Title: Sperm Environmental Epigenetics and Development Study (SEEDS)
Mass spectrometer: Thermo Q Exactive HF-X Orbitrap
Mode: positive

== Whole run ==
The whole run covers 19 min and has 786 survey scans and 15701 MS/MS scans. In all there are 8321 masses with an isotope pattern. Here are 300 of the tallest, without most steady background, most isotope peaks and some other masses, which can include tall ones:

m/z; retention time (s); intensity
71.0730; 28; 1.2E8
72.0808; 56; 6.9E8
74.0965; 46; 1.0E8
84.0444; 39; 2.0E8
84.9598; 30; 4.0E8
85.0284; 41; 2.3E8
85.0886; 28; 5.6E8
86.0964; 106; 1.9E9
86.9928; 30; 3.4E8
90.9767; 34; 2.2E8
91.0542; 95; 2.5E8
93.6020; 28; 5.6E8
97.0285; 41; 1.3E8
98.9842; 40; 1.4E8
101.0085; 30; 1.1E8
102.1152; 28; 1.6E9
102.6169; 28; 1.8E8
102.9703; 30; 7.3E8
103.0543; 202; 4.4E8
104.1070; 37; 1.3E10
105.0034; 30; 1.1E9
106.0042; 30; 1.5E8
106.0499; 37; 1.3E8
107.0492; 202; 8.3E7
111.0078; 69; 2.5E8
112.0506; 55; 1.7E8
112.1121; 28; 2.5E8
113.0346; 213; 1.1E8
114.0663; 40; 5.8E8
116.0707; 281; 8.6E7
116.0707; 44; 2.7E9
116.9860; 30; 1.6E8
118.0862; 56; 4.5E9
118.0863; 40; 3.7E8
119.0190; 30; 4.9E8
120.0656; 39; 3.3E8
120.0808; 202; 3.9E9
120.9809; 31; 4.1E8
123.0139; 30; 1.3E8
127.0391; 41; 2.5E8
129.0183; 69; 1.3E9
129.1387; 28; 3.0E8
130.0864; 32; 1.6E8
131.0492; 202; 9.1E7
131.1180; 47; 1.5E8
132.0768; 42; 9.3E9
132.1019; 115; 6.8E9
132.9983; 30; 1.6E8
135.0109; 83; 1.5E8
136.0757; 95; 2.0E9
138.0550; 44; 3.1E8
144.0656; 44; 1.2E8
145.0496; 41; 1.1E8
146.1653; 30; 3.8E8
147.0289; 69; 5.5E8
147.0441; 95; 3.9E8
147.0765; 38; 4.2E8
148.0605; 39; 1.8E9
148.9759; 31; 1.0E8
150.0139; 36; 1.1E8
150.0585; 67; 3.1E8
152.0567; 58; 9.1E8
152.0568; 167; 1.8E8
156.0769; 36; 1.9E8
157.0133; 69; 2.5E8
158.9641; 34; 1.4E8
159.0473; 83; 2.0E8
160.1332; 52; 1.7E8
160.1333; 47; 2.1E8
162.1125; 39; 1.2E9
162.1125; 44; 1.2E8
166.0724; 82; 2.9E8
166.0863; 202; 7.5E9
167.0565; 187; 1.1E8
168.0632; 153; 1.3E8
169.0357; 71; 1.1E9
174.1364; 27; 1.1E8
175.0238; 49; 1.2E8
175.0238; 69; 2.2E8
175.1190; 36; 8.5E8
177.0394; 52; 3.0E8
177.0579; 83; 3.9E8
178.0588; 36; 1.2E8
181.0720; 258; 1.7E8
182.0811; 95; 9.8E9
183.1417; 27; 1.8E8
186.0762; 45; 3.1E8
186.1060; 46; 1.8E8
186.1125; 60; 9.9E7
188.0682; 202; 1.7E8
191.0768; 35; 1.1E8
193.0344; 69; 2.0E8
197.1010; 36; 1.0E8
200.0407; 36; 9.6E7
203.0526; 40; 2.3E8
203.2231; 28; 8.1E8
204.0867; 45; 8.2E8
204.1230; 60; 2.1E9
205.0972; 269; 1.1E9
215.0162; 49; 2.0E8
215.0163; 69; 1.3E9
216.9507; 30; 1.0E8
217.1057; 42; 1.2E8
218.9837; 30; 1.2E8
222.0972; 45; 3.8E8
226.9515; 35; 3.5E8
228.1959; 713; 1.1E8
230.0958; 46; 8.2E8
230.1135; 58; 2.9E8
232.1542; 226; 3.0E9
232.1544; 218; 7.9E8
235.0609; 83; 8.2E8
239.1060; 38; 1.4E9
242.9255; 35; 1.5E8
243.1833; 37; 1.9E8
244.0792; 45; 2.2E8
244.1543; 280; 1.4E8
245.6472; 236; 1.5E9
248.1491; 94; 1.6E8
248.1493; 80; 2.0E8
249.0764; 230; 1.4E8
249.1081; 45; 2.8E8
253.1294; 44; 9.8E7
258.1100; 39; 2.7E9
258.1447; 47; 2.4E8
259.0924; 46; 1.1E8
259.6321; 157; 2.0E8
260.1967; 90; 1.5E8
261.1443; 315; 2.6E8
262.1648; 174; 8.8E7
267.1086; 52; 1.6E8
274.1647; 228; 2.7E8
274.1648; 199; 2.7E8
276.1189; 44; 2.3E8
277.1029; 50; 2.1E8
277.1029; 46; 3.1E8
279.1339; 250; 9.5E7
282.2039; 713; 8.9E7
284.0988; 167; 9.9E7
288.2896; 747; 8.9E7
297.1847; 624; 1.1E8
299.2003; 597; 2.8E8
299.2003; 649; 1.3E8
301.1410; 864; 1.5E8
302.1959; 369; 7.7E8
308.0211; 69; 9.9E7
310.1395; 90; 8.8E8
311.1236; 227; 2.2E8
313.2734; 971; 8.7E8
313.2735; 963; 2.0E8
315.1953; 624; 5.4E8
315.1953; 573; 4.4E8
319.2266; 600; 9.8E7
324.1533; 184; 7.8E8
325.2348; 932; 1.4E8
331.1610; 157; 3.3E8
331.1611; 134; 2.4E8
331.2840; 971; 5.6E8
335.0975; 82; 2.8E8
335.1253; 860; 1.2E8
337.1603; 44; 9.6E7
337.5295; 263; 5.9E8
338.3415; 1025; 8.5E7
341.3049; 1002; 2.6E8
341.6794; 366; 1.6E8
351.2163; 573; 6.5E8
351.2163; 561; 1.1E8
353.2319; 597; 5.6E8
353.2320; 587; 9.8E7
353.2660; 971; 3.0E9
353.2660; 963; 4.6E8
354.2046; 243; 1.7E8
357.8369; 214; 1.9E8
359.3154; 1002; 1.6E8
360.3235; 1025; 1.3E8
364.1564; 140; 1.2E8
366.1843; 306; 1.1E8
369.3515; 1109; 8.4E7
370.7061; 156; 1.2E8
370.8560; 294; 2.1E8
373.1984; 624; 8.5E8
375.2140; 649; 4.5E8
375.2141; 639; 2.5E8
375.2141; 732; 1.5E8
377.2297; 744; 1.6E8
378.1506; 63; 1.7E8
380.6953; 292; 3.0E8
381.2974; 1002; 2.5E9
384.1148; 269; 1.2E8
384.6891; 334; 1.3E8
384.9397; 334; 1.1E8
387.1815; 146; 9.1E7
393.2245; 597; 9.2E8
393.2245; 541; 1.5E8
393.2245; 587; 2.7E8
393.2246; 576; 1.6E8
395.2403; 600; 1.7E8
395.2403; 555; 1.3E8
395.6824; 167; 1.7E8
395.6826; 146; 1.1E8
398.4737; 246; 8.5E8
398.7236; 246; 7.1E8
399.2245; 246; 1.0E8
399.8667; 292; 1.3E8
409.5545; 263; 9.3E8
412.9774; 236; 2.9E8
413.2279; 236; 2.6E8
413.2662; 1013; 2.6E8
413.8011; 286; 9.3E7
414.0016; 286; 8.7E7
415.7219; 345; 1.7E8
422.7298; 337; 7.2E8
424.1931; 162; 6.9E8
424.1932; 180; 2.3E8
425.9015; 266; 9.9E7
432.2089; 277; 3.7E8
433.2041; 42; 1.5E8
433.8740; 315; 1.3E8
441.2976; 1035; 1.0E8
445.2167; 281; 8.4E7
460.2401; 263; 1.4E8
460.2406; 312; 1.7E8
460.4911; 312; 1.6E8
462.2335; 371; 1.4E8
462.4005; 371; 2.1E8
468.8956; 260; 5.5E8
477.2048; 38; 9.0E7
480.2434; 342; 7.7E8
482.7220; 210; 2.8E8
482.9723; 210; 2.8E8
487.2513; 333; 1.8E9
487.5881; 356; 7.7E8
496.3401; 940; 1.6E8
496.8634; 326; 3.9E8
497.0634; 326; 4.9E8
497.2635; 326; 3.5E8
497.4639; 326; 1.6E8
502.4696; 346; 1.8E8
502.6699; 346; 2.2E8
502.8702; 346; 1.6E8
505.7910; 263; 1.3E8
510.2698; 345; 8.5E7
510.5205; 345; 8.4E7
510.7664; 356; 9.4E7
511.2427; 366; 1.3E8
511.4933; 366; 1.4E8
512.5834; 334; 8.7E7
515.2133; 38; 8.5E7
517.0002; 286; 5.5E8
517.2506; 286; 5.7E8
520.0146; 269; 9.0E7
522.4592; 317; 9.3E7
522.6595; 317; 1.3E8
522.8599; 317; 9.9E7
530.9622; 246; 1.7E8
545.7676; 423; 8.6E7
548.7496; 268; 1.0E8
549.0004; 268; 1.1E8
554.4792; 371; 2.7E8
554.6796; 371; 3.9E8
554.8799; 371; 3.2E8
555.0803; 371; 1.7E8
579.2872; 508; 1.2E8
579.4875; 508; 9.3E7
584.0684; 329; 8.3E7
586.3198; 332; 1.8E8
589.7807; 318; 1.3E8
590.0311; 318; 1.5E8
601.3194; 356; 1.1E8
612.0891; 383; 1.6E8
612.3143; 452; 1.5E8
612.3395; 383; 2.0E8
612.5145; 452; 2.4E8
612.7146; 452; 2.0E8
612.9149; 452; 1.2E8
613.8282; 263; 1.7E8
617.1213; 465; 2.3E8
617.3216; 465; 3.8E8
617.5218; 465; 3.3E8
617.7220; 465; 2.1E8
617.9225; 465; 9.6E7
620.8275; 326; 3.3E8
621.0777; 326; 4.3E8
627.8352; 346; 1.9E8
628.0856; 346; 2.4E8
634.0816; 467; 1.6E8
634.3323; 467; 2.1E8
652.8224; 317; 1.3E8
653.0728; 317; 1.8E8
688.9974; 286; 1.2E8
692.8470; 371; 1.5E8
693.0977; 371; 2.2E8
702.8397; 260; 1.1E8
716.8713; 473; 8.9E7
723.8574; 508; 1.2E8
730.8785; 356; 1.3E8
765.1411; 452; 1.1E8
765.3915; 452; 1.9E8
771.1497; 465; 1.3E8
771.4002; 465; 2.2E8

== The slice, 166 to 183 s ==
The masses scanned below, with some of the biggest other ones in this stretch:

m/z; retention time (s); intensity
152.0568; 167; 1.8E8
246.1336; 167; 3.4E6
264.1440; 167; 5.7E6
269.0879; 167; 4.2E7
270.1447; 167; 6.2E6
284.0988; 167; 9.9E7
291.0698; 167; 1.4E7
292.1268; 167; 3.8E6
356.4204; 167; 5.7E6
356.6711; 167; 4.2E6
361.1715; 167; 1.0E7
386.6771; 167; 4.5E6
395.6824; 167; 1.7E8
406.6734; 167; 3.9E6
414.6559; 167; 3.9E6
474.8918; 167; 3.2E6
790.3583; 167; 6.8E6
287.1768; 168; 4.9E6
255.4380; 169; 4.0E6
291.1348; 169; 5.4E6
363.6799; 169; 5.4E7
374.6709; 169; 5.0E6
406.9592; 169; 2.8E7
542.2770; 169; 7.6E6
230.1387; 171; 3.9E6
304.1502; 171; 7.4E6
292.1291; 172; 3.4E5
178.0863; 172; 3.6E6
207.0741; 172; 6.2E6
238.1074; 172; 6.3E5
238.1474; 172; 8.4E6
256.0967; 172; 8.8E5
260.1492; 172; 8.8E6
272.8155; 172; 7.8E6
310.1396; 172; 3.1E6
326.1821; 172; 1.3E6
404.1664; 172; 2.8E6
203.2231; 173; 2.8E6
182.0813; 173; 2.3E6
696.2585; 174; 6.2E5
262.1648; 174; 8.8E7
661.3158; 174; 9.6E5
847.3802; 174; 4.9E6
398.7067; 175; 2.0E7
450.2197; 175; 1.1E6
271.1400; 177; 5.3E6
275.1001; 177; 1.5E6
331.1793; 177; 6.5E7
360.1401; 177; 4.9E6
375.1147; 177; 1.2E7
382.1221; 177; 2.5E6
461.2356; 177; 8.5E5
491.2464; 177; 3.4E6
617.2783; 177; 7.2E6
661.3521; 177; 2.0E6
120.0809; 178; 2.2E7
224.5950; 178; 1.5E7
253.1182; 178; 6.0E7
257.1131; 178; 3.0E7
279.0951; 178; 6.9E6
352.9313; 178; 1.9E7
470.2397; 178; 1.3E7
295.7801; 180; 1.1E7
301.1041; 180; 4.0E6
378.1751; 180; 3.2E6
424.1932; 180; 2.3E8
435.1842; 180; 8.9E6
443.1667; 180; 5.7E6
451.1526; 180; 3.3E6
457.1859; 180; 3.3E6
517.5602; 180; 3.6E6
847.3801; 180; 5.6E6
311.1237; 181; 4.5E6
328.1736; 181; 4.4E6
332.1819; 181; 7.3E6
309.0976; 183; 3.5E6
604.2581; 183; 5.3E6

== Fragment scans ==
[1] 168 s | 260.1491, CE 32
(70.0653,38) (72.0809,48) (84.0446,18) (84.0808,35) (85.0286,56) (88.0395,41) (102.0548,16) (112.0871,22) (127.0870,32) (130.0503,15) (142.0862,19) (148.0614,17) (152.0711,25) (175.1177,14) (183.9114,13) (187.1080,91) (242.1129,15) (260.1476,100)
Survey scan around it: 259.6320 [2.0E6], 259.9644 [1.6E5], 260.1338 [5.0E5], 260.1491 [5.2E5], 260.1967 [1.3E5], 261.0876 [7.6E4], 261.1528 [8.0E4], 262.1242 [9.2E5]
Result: By mass alone: 142.0862 C7H12NO2+, 130.0503 C5H8NO3+, 127.0870 C6H11N2O+, 112.0871 C5H10N3+, 102.0548 C4H8NO2+, 88.0395 C3H6NO2+, 85.0286 C4H5O2+, 84.0808 C5H10N+, 84.0446 C4H6NO+, 72.0809 C4H10N+, 70.0653 C4H8N+. No confident formula. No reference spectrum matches. The spectrum may be mixed.

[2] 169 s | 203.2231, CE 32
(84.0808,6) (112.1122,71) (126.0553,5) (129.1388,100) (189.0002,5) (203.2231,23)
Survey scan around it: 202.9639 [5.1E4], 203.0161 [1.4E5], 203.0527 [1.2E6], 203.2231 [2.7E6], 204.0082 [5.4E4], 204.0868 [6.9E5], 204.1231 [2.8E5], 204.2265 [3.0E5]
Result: Putatively Spermine (C10H26N4, [M+H]+): C(CCN)NCCCCNCCCN Stereochemistry is not determined.
Peak assignments: m/z 203.2231 C10H27N4+ precursor; m/z 129.1388 C7H17N2+ (*CCCCNCCCN); m/z 84.0808 C5H10N+

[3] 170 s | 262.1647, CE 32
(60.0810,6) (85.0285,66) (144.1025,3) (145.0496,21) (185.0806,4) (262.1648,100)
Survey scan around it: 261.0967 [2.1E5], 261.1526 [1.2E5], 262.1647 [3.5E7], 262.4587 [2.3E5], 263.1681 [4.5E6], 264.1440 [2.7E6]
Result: Fragments are those of a acylcarnitine. Mass fits CAR 5:0;O, C12H23NO5, as [M+H]+.
Peak assignments: m/z 262.1648 C12H24NO5+ precursor; m/z 185.0806 C9H13O4+; m/z 145.0496 C6H9O4+; m/z 144.1025 C7H14NO2+; m/z 85.0285 C4H5O2+; m/z 60.0810 C3H10N+

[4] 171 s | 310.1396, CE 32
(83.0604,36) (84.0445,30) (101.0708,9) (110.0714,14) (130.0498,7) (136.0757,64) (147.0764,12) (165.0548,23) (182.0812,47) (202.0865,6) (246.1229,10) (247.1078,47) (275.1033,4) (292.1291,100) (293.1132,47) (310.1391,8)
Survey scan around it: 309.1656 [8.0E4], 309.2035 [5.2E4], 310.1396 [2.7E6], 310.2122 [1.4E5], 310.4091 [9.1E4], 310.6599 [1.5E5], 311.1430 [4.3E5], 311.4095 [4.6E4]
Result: Likely Gln-Tyr, NC(=O)CCC(N)C(=O)NC(Cc1ccc(O)cc1)C(=O)O or a close isomer (C14H19N3O5, [M+H]+). Estimated probability 0.71. Likely class: Carboxylic acids and derivatives.
Peak assignments: m/z 310.1391 C14H20N3O5+ precursor; m/z 293.1132 C14H17N2O5+; m/z 292.1291 C14H18N3O4+; m/z 275.1033 C14H15N2O4+; m/z 247.1078 C13H15N2O3+; m/z 246.1229 C13H16N3O2+; m/z 202.0865 C12H12NO2+; m/z 182.0812 C9H12NO3+; m/z 165.0548 C9H9O3+; m/z 147.0764 C5H11N2O3+; m/z 136.0757 C8H10NO+; m/z 130.0498 C5H8NO3+; m/z 110.0714 C5H8N3+; m/z 101.0708 C4H9N2O+; m/z 84.0445 C4H6NO+; m/z 83.0604 C4H7N2+

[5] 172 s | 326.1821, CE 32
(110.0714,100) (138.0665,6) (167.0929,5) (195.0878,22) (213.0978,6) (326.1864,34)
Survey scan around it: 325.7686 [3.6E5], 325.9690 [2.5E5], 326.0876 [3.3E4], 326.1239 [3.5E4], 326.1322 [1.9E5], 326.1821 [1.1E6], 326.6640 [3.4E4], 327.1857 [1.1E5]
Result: C14H24N5O4+; most likely C14H23N5O4 as [M+H]+. No structure assigned. Estimated probability 0.99. Likely class: Polypeptides.
Chance of each structure for C14H23N5O4 [M+H]+: CC(C)CC(NC(=O)CNC(=O)C(N)Cc1cnc[nH]1)C(=O)O, p=6%; CCC(C)C(NC(=O)CNC(=O)C(N)Cc1cnc[nH]1)C(=O)O, p=5%; not listed, p=89%
Peak assignments: m/z 326.1864 C14H24N5O4+ precursor; m/z 213.0978 C8H13N4O3+; m/z 195.0878 C8H11N4O2+; m/z 167.0929 C7H11N4O+; m/z 138.0665 C6H8N3O+; m/z 110.0714 C5H8N3+

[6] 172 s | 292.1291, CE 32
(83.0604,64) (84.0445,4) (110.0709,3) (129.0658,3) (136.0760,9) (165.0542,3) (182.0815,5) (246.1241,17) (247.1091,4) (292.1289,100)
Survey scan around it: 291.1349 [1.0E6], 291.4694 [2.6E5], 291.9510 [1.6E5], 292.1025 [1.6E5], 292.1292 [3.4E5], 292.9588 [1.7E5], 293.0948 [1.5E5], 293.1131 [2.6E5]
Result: Ion formula C14H18N3O4+; adduct and structure open. Estimated probability 1.00. Likely class: Carboxylic acids and derivatives.
Peak assignments: m/z 292.1289 C14H18N3O4+ precursor; m/z 246.1241 C13H16N3O2+; m/z 182.0815 C9H12NO3+; m/z 165.0542 C9H9O3+; m/z 136.0760 C8H10NO+; m/z 129.0658 C5H9N2O2+; m/z 110.0709 C5H8N3+; m/z 84.0445 C4H6NO+; m/z 83.0604 C4H7N2+

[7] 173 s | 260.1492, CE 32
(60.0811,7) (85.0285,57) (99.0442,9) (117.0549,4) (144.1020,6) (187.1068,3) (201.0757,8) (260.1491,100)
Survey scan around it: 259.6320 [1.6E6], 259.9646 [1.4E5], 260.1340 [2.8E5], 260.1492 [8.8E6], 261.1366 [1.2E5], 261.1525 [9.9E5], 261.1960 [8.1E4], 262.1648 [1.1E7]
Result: Lipid: CAR 5:1;O (C12H21NO5, [M+H]+).
Peak assignments: m/z 260.1491 C12H22NO5+ precursor; m/z 201.0757 C9H13O5+; m/z 144.1020 C7H14NO2+; m/z 117.0549 C5H9O3+; m/z 99.0442 C5H7O2+; m/z 85.0285 C4H5O2+; m/z 60.0811 C3H10N+

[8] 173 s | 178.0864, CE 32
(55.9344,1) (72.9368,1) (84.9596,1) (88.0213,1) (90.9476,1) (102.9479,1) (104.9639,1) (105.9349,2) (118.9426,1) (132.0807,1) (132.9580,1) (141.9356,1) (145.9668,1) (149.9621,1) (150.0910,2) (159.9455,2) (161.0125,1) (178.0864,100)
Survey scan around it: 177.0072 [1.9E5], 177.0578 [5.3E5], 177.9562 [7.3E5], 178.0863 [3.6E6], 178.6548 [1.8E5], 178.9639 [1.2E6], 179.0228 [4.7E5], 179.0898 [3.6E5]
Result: Tentative composition C10H12NO2+.

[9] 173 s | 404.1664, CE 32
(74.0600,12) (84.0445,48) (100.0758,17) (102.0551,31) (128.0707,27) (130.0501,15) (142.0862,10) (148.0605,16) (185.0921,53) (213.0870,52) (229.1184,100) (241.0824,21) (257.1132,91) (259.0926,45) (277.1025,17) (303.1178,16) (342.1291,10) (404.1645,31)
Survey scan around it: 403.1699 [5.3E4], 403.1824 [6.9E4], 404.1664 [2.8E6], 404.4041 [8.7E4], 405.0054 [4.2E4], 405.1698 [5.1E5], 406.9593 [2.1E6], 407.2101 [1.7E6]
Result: C16H26N3O9+; most likely C16H25N3O9 as [M+H]+. No structure assigned. Estimated probability 0.77.
Peak assignments: m/z 404.1645 C16H26N3O9+ precursor; m/z 342.1291 C14H20N3O7+; m/z 303.1178 C12H19N2O7+; m/z 277.1025 C10H17N2O7+; m/z 259.0926 C10H15N2O6+; m/z 257.1132 C11H17N2O5+; m/z 241.0824 C10H13N2O5+; m/z 229.1184 C10H17N2O4+; m/z 213.0870 C9H13N2O4+; m/z 185.0921 C8H13N2O3+; m/z 148.0605 C5H10NO4+; m/z 142.0862 C7H12NO2+; m/z 130.0501 C5H8NO3+; m/z 128.0707 C6H10NO2+; m/z 102.0551 C4H8NO2+; m/z 100.0758 C5H10NO+; m/z 84.0445 C4H6NO+; m/z 74.0600 C3H8NO+

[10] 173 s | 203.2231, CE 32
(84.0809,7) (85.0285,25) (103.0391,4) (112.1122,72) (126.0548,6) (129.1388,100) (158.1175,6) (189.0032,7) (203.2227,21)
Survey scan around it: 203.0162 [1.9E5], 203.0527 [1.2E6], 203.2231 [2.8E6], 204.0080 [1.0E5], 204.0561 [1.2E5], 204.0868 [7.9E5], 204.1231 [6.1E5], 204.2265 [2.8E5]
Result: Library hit: Spermine; C10H26N4; [M+H]+; C(CCNCCCN)CNCCCN.
Peak assignments: m/z 203.2227 C10H27N4+ precursor; m/z 129.1388 C7H17N2+ (*CCCCNCCCN); m/z 84.0809 C5H10N+

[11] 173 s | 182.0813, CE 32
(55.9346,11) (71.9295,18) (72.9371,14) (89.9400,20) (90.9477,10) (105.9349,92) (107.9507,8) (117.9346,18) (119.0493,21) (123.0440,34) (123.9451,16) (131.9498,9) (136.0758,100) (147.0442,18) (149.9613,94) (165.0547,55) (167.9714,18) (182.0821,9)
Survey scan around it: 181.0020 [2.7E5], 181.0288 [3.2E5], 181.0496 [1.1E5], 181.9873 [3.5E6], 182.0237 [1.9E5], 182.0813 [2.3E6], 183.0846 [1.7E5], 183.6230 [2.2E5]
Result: [M+H]+ of C9H11NO3: Tyrosine, NC(Cc1ccc(O)cc1)C(=O)O. Some main peaks are unassigned, so the spectrum may be mixed. The spectrum may be mixed.

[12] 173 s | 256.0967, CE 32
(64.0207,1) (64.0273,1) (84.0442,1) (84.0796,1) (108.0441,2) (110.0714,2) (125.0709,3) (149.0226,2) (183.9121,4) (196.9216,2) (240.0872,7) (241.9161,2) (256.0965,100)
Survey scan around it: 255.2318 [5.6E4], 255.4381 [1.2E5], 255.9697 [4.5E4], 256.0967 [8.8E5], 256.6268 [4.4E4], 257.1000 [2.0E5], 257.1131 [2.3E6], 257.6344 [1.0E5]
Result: By mass alone: 125.0709 C6H9N2O+, 110.0714 C5H8N3+, 108.0441 C6H6NO+, 84.0442 C4H6NO+. No confident formula. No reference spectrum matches.

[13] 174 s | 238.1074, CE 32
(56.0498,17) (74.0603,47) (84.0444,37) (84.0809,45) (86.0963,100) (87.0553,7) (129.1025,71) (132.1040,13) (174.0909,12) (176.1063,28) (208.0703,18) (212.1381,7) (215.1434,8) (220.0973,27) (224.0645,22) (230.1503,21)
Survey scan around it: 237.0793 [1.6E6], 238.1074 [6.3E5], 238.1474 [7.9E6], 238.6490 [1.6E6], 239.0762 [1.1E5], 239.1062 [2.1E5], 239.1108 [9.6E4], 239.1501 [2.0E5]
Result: Tentative composition C12H16NO4+. A better scan would help confirm this. Estimated probability 0.78. The spectrum may be mixed.
Peak assignments: m/z 220.0973 C12H14NO3+; m/z 176.1063 C11H14NO+; m/z 174.0909 C11H12NO+; m/z 86.0963 C5H12N+; m/z 84.0809 C5H10N+; m/z 84.0444 C4H6NO+; m/z 74.0603 C3H8NO+; m/z 56.0498 C3H6N+

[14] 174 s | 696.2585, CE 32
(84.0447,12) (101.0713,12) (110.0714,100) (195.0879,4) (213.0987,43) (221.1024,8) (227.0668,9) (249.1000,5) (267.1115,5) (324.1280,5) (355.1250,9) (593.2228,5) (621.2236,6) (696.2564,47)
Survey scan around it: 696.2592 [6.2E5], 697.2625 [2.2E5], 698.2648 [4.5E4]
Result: Formula C30H36F3N7O9 ([M+H]+), rings plus double bonds: 15. No structure assigned.
Peak assignments: m/z 696.2564 C30H37F3N7O9+ precursor; m/z 593.2228 C28H32F3N4O7+; m/z 221.1024 C9H17O6+; m/z 195.0879 C8H11N4O2+; m/z 110.0714 C5H8N3+; m/z 101.0713 C4H9N2O+; m/z 84.0447 C4H6NO+

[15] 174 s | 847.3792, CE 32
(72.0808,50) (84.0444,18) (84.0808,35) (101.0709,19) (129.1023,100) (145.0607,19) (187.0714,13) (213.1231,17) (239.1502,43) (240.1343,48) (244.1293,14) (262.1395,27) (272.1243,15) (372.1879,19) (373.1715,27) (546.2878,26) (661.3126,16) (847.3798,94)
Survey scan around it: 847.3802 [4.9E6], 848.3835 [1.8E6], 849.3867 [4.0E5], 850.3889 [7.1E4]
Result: C33H55N10O16+; most likely C33H54N10O16 as [M+H]+. No structure assigned. Estimated probability 0.85. Likely class: Carboxylic acids and derivatives.
Peak assignments: m/z 847.3798 C33H55N10O16+ precursor; m/z 272.1243 C11H18N3O5+; m/z 262.1395 C10H20N3O5+; m/z 244.1293 C10H18N3O4+; m/z 240.1343 C11H18N3O3+; m/z 239.1502 C11H19N4O2+; m/z 213.1231 C10H17N2O3+; m/z 187.0714 C7H11N2O4+; m/z 145.0607 C5H9N2O3+; m/z 129.1023 C6H13N2O+; m/z 101.0709 C4H9N2O+; m/z 84.0808 C5H10N+; m/z 84.0444 C4H6NO+; m/z 72.0808 C4H10N+

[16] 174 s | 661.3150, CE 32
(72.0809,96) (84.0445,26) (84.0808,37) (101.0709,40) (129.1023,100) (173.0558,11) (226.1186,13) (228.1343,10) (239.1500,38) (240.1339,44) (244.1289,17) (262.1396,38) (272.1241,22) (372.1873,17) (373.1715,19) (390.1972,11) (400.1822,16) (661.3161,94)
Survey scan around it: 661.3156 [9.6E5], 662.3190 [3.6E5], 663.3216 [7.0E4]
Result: C26H45N8O12+; most likely C26H44N8O12 as [M+H]+. No structure assigned. Estimated probability 0.98.
Chance of each structure for C26H44N8O12 [M+H]+: CC(C)C(NC(=O)CNC(=O)C(N)CC(=O)O)C(=O)NC(CCC(N)=O)C(=O)NC(CCCCN)C(=O)NC(CC(=O)O)C(=O)O (in silico), p=11%; not listed, p=89%
Peak assignments: m/z 661.3161 C26H45N8O12+ precursor; m/z 272.1241 C11H18N3O5+; m/z 262.1396 C10H20N3O5+; m/z 244.1289 C10H18N3O4+; m/z 240.1339 C11H18N3O3+; m/z 228.1343 C10H18N3O3+; m/z 226.1186 C10H16N3O3+; m/z 173.0558 C6H9N2O4+; m/z 129.1023 C6H13N2O+; m/z 101.0709 C4H9N2O+; m/z 84.0808 C5H10N+; m/z 84.0445 C4H6NO+; m/z 72.0809 C4H10N+

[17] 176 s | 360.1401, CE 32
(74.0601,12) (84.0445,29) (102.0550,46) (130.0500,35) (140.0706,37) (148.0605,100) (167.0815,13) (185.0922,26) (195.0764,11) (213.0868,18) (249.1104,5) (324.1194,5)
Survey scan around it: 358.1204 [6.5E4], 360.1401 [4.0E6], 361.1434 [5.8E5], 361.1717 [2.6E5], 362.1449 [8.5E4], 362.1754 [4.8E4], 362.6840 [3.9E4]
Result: C14H22N3O8+; most likely C14H21N3O8 as [M+H]+. No structure assigned. Estimated probability 0.97.
Chance of each structure: CC(O)C(NC(=O)C1CCC(=O)N1)C(=O)NC(CCC(=O)O)C(=O)O as [M+H]+ (in silico), p=16%; Glu-Thr-Glu, CC(O)C(NC(=O)C(N)CCC(=O)O)C(=O)NC(CCC(=O)O)C(=O)O as [M+H-H2O]+, p=6%; not listed, p=78%
Peak assignments: m/z 324.1194 C14H18N3O6+; m/z 213.0868 C9H13N2O4+; m/z 195.0764 C9H11N2O3+; m/z 185.0922 C8H13N2O3+; m/z 167.0815 C8H11N2O2+; m/z 148.0605 C5H10NO4+; m/z 140.0706 C7H10NO2+; m/z 130.0500 C5H8NO3+; m/z 102.0550 C4H8NO2+; m/z 84.0445 C4H6NO+; m/z 74.0601 C3H8NO+

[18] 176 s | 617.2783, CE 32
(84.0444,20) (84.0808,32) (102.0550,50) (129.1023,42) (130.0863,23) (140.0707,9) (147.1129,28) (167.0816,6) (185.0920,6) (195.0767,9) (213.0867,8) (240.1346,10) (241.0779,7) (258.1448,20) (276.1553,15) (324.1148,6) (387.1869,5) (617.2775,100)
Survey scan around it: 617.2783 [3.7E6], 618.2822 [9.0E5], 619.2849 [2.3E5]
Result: C25H41N6O12+; most likely C25H40N6O12 as [M+H]+. No structure assigned. Estimated probability 0.92.
Chance of each structure for C25H40N6O12 [M+H]+: CC(O)C(NC(=O)C1CCC(=O)N1)C(=O)NC(CCC(=O)O)C(=O)NC(CCC(=O)O)C(=O)NC(CCCCN)C(=O)O (in silico), p=21%; not listed, p=79%
Peak assignments: m/z 617.2775 C25H41N6O12+ precursor; m/z 324.1148 C9H18N5O8+; m/z 276.1553 C11H22N3O5+; m/z 258.1448 C11H20N3O4+; m/z 241.0779 C5H13N4O7+; m/z 240.1346 C11H18N3O3+; m/z 213.0867 C9H13N2O4+; m/z 195.0767 C9H11N2O3+; m/z 185.0920 C8H13N2O3+; m/z 167.0816 C8H11N2O2+; m/z 147.1129 C6H15N2O2+; m/z 140.0707 C7H10NO2+; m/z 130.0863 C6H12NO2+; m/z 129.1023 C6H13N2O+; m/z 102.0550 C4H8NO2+; m/z 84.0808 C5H10N+; m/z 84.0444 C4H6NO+

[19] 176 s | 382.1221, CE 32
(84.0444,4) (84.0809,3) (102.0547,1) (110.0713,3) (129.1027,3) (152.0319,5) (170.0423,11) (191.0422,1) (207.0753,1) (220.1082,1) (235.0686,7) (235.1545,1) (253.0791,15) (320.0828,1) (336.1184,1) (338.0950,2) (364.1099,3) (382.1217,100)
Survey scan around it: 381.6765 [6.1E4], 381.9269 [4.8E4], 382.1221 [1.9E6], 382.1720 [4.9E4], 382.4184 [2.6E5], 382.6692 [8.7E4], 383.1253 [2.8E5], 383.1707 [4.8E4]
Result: Appears at about the same time as scan 17, and together they fit one molecule, C14H21N3O8, as [M+H]+ there and [M+Na]+ here. So this ion is probably C14H21N3NaO8+.
Chance of each structure for C14H21N3O8 [M+Na]+: CC(O)C(NC(=O)C1CCC(=O)N1)C(=O)NC(CCC(=O)O)C(=O)O (in silico), p=15%; CC=C(NC(=O)C(NC=O)C(C)O)C(=O)NC(CCC(=O)O)C(=O)O (in silico), p=3%; not listed, p=82%
Peak assignments: m/z 382.1217 C14H21N3NaO8+ precursor; m/z 338.0950 C12H17N3NaO7+; m/z 253.0791 C9H14N2NaO5+; m/z 235.0686 C9H12N2NaO4+; m/z 220.1082 C11H14N3O2+; m/z 191.0422 C7H8N2NaO3+; m/z 170.0423 C5H9NNaO4+; m/z 152.0319 C5H7NNaO3+; m/z 129.1027 C6H13N2O+; m/z 110.0713 C5H8N3+; m/z 102.0547 C4H8NO2+; m/z 84.0809 C5H10N+; m/z 84.0444 C4H6NO+

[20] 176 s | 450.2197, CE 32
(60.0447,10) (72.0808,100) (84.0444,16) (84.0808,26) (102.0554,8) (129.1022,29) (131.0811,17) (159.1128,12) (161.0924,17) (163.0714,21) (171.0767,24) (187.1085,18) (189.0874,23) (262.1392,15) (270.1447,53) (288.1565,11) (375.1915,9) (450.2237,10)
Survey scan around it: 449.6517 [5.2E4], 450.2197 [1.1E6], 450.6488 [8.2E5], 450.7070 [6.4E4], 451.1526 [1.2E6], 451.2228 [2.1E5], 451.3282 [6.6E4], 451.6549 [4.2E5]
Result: C17H32N5O9+; most likely C17H31N5O9 as [M+H]+. No structure assigned. Estimated probability 0.98. Likely class: Polypeptides.
Peak assignments: m/z 450.2237 C17H32N5O9+ precursor; m/z 288.1565 C12H22N3O5+; m/z 270.1447 C12H20N3O4+; m/z 262.1392 C10H20N3O5+; m/z 189.0874 C7H13N2O4+; m/z 187.1085 C8H15N2O3+; m/z 171.0767 C7H11N2O3+; m/z 163.0714 C5H11N2O4+; m/z 161.0924 C6H13N2O3+; m/z 159.1128 C7H15N2O2+; m/z 131.0811 C5H11N2O2+; m/z 129.1022 C6H13N2O+; m/z 102.0554 C4H8NO2+; m/z 84.0808 C5H10N+; m/z 84.0444 C4H6NO+; m/z 72.0808 C4H10N+; m/z 60.0447 C2H6NO+

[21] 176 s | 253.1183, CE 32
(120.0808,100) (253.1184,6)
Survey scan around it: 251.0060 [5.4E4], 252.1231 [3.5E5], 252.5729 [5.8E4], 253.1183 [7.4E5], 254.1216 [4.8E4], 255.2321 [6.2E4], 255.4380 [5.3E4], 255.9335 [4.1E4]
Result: Likely H-Phe-Ser-OH, NC(Cc1ccccc1)C(=O)NC(CO)C(=O)O or a close isomer (C12H16N2O4, [M+H]+). Estimated probability 0.79. Likely class: Carboxylic acids and derivatives.
Peak assignments: m/z 253.1184 C12H17N2O4+ precursor; m/z 120.0808 C8H10N+

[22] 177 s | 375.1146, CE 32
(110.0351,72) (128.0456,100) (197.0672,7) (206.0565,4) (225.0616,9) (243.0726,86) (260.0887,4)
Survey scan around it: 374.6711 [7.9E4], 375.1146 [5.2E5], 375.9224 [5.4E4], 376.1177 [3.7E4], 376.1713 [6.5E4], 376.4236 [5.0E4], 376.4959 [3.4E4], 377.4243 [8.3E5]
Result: [M+H]+ of C13H18N4O9, probably Nc1c(C(=O)NC(CC(=O)O)C(=O)O)ncn1C1OC(CO)C(O)C1O. Estimated probability 0.74. Likely class: Purine nucleosides.
Chance of each structure for C13H18N4O9 [M+H]+: Nc1c(C(=O)NC(CC(=O)O)C(=O)O)ncn1C1OC(CO)C(O)C1O, p=74%; not listed, p=26%
Peak assignments: m/z 260.0887 C9H14N3O6+; m/z 243.0726 C8H11N4O5+ (*n1cnc(C(=O)NC(CC(=O)O)C(=O)O)c1N); m/z 206.0565 C9H8N3O3+; m/z 197.0672 C7H9N4O3+; m/z 128.0456 C4H6N3O2+; m/z 110.0351 C4H4N3O+

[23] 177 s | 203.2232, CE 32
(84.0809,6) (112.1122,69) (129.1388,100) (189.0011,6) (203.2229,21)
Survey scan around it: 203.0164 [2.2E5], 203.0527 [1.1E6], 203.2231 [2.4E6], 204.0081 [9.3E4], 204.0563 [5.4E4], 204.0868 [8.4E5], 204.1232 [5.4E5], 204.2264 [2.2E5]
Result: Spermine, C10H26N4, [M+H]+, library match (level 2). SMILES NCCCNCCCCNCCCN. Compound class: Organic nitrogen compounds > Organonitrogen compounds.
Peak assignments: m/z 203.2229 C10H27N4+ precursor; m/z 129.1388 C7H17N2+ (*CCCCNCCCN); m/z 84.0809 C5H10N+

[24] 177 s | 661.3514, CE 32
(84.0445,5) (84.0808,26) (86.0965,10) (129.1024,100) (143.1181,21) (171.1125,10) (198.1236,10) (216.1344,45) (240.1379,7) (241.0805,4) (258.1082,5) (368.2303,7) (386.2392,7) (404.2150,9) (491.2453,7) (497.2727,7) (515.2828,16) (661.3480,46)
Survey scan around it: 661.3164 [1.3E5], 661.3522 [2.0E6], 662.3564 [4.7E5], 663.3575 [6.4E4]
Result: C27H49N8O11+; most likely C27H48N8O11 as [M+H]+. No structure assigned. Estimated probability 0.99. Likely class: Carboxylic acids and derivatives.
Peak assignments: m/z 661.3480 C27H49N8O11+ precursor; m/z 515.2828 C22H39N6O8+; m/z 491.2453 C19H35N6O9+; m/z 404.2150 C16H30N5O7+; m/z 368.2303 C17H30N5O4+; m/z 258.1082 C10H16N3O5+; m/z 240.1379 C16H18NO+; m/z 216.1344 C9H18N3O3+; m/z 198.1236 C9H16N3O2+; m/z 171.1125 C8H15N2O2+; m/z 143.1181 C7H15N2O+; m/z 129.1024 C6H13N2O+; m/z 86.0965 C5H12N+; m/z 84.0808 C5H10N+; m/z 84.0445 C4H6NO+

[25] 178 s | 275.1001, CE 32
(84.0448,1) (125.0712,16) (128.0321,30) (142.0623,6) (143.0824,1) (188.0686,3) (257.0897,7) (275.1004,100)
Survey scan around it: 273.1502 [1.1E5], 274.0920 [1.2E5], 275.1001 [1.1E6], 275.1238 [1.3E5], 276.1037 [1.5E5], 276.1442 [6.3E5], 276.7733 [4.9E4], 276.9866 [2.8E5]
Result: Appears at about the same time as scan 21, and the two masses fit one molecule, C12H16N2O4, as [M+H]+ there and [M+Na]+ here. [M+Na]+ of C12H16N2O4; a weak lead is H-Phe-Ser-OH, NC(Cc1ccccc1)C(=O)NC(CO)C(=O)O or something close to it. Estimated probability 0.51. Likely class: Carboxylic acids and derivatives.
Peak assignments: m/z 275.1004 C12H16N2NaO4+ precursor; m/z 257.0897 C12H14N2NaO3+; m/z 188.0686 C9H11NNaO2+; m/z 142.0623 C8H9NNa+; m/z 128.0321 C3H7NNaO3+; m/z 125.0712 C6H9N2O+; m/z 84.0448 C4H6NO+

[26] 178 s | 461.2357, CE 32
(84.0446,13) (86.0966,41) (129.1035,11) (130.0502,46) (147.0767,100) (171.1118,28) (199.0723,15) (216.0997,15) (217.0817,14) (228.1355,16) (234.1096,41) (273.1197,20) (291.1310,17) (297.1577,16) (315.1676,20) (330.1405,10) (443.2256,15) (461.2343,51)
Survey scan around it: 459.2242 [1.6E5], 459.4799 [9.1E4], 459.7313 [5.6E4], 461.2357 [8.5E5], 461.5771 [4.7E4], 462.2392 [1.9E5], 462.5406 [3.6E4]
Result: C18H33N6O8+; most likely C18H32N6O8 as [M+H]+. No structure assigned. Estimated probability 1.00. Likely class: Polypeptides.
Peak assignments: m/z 461.2343 C18H33N6O8+ precursor; m/z 443.2256 C18H31N6O7+; m/z 330.1405 C12H20N5O6+; m/z 291.1310 C10H19N4O6+; m/z 273.1197 C10H17N4O5+; m/z 217.0817 C8H13N2O5+; m/z 147.0767 C5H11N2O3+; m/z 130.0502 C5H8NO3+; m/z 86.0966 C5H12N+; m/z 84.0446 C4H6NO+

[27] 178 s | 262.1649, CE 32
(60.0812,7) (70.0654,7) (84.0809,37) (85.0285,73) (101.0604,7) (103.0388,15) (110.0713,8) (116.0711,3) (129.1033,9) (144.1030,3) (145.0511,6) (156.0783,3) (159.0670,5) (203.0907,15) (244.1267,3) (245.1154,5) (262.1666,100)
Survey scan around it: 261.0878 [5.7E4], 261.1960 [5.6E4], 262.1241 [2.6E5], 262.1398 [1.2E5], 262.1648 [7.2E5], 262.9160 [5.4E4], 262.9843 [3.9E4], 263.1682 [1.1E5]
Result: [M+H]+ of CAR 5:0;O, C12H23NO5 (rule-based lipid annotation). Only the carbons, unsaturation and extra oxygens of the chain are known.
Peak assignments: m/z 262.1666 C12H24NO5+ precursor; m/z 203.0907 C9H15O5+; m/z 144.1030 C7H14NO2+; m/z 116.0711 C5H10NO2+; m/z 103.0388 C4H7O3+; m/z 101.0604 C5H9O2+; m/z 85.0285 C4H5O2+; m/z 84.0809 C5H10N+; m/z 70.0654 C4H8N+; m/z 60.0812 C3H10N+

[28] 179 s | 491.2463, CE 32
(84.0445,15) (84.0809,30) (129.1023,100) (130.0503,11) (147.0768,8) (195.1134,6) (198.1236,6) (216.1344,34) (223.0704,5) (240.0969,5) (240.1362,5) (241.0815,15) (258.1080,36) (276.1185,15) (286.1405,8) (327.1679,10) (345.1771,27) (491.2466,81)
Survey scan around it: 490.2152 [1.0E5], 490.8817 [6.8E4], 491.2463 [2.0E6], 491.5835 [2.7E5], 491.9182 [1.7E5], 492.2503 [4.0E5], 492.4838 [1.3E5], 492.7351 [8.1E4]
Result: Ion formula C19H35N6O9+; adduct and structure open. This ion alone may not settle the call. Estimated probability 0.96.
Peak assignments: m/z 491.2466 C19H35N6O9+ precursor; m/z 345.1771 C14H25N4O6+; m/z 286.1405 C12H20N3O5+; m/z 276.1185 C10H18N3O6+; m/z 258.1080 C10H16N3O5+; m/z 241.0815 C10H13N2O5+; m/z 216.1344 C9H18N3O3+; m/z 198.1236 C9H16N3O2+; m/z 195.1134 C10H15N2O2+; m/z 147.0768 C5H11N2O3+; m/z 130.0503 C5H8NO3+; m/z 129.1023 C6H13N2O+; m/z 84.0809 C5H10N+; m/z 84.0445 C4H6NO+

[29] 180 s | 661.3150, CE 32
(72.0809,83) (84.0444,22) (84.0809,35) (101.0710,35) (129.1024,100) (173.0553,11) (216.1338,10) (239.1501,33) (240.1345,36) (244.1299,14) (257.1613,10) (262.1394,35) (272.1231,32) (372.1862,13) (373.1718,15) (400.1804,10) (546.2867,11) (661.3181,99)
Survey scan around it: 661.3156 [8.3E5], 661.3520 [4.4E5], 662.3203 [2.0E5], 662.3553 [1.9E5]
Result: C26H45N8O12+; most likely C26H44N8O12 as [M+H]+. No structure assigned. Estimated probability 0.98. Likely class: Carboxylic acids and derivatives.
Chance of each structure for C26H44N8O12 [M+H]+: CC(C)C(NC(=O)CNC(=O)C(N)CC(=O)O)C(=O)NC(CCC(N)=O)C(=O)NC(CCCCN)C(=O)NC(CC(=O)O)C(=O)O (in silico), p=11%; not listed, p=89%
Peak assignments: m/z 661.3181 C26H45N8O12+ precursor; m/z 372.1862 C14H30NO10+; m/z 272.1231 C9H16N6O4+•; m/z 262.1394 C10H20N3O5+; m/z 257.1613 C11H21N4O3+; m/z 240.1345 C11H18N3O3+; m/z 216.1338 C9H18N3O3+; m/z 173.0553 C6H9N2O4+; m/z 129.1024 C6H13N2O+; m/z 101.0710 C4H9N2O+; m/z 84.0809 C5H10N+; m/z 84.0444 C4H6NO+; m/z 72.0809 C4H10N+

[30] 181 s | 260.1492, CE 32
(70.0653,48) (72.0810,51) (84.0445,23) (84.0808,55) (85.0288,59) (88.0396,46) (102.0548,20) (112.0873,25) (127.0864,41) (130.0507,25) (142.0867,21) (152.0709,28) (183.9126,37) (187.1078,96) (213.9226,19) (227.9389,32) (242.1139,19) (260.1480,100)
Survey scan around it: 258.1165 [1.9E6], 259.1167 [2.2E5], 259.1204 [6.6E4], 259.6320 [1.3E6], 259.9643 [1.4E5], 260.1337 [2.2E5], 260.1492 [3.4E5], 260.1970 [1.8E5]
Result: Ion formula C12H22NO5+; adduct and structure open. Estimated probability 0.97. Likely class: Fatty Acyls. The spectrum may be mixed.
Peak assignments: m/z 260.1480 C12H22NO5+ precursor; m/z 142.0867 C7H12NO2+; m/z 130.0507 C5H8NO3+; m/z 102.0548 C4H8NO2+; m/z 88.0396 C3H6NO2+; m/z 85.0288 C4H5O2+; m/z 84.0808 C5H10N+; m/z 84.0445 C4H6NO+; m/z 72.0810 C4H10N+; m/z 70.0653 C4H8N+

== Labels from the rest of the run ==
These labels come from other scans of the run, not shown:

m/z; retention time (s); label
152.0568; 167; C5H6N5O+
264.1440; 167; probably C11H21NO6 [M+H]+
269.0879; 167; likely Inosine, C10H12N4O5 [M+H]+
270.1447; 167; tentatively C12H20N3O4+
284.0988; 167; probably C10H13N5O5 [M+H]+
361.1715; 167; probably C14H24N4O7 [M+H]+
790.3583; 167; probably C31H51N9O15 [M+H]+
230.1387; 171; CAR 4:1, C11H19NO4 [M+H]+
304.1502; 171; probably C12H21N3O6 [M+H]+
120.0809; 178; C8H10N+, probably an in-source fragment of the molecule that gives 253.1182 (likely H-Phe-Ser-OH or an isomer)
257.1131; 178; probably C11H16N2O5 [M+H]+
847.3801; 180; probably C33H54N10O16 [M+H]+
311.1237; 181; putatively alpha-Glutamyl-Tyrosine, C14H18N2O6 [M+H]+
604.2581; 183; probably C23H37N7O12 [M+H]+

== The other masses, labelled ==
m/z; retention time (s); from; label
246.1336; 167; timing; probably [M+H-H2O]+ of the molecule that gives 264.1440 (C11H21NO6)
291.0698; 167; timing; probably [M+Na]+ of the molecule that gives 269.0879 (likely Inosine)
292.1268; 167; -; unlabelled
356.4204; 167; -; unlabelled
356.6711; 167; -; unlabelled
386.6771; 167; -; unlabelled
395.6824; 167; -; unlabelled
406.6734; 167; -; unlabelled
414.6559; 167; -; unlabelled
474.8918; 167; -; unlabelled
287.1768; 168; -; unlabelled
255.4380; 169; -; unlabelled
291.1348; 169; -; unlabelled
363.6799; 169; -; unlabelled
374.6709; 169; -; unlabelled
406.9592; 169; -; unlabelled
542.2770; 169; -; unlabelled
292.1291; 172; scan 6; C14H18N3O4+
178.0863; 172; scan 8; tentatively C10H12NO2+
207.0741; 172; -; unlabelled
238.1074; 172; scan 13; tentatively C12H16NO4+ (the spectrum may be mixed)
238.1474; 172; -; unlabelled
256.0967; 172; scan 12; unlabelled
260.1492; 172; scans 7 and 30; CAR 5:1;O, C12H21NO5 [M+H]+
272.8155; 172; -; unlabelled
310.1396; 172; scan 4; likely Gln-Tyr or an isomer, C14H19N3O5 [M+H]+
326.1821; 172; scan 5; probably C14H23N5O4 [M+H]+
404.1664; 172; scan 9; probably C16H25N3O9 [M+H]+
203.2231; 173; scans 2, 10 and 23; putatively Spermine, C10H26N4 [M+H]+
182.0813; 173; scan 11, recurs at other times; likely Tyrosine, C9H11NO3 [M+H]+ (the spectrum may be mixed) (perhaps background, or a peak's tail)
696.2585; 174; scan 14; probably C30H36F3N7O9 [M+H]+
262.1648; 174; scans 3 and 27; CAR 5:0;O, C12H23NO5 [M+H]+
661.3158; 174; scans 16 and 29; probably C26H44N8O12 [M+H]+
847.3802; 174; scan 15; probably C33H54N10O16 [M+H]+
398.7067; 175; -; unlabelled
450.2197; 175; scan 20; probably C17H31N5O9 [M+H]+
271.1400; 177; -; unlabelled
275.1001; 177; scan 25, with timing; probably [M+Na]+ of the molecule that gives 253.1182 (likely H-Phe-Ser-OH or an isomer)
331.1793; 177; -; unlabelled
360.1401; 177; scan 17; probably C14H21N3O8 [M+H]+
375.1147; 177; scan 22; likely Nc1c(C(=O)NC(CC(=O)O)C(=O)O)ncn1C1OC(CO)C(O)C1O, C13H18N4O9 [M+H]+
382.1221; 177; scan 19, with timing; probably [M+Na]+ of the molecule that gives 360.1401 (C14H21N3O8)
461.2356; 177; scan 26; probably C18H32N6O8 [M+H]+
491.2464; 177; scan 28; probably C19H35N6O9+
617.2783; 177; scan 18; probably C25H40N6O12 [M+H]+
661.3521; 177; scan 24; probably C27H48N8O11 [M+H]+
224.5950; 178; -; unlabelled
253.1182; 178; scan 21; likely H-Phe-Ser-OH or an isomer, C12H16N2O4 [M+H]+
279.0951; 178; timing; probably [M+Na]+ of the molecule that gives 257.1131 (C11H16N2O5)
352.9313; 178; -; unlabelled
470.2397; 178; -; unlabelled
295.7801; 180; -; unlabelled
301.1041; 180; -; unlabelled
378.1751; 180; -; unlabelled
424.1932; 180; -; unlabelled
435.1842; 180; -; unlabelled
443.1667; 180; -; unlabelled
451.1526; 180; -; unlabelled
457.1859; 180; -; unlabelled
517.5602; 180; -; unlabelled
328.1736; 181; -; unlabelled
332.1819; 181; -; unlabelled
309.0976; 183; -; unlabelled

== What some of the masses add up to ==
- At 167 s, 2 masses probably come from one molecule, likely Inosine (C10H12N4O5): 269.0879 [M+H]+ and 291.0698 [M+Na]+.
- At 167 s, 2 masses probably come from one molecule, C11H21NO6: 264.1440 [M+H]+ and 246.1336 [M+H-H2O]+.
- At 177 s, 2 masses probably come from one molecule, C14H21N3O8: 360.1401 [M+H]+ and 382.1221 [M+Na]+.
- At 178 s, 3 masses probably come from one molecule, likely H-Phe-Ser-OH or an isomer (C12H16N2O4): 253.1182 [M+H]+, 275.1001 [M+Na]+ and 120.0809 fragment.
- At 178 s, 2 masses probably come from one molecule, C11H16N2O5: 257.1131 [M+H]+ and 279.0951 [M+Na]+.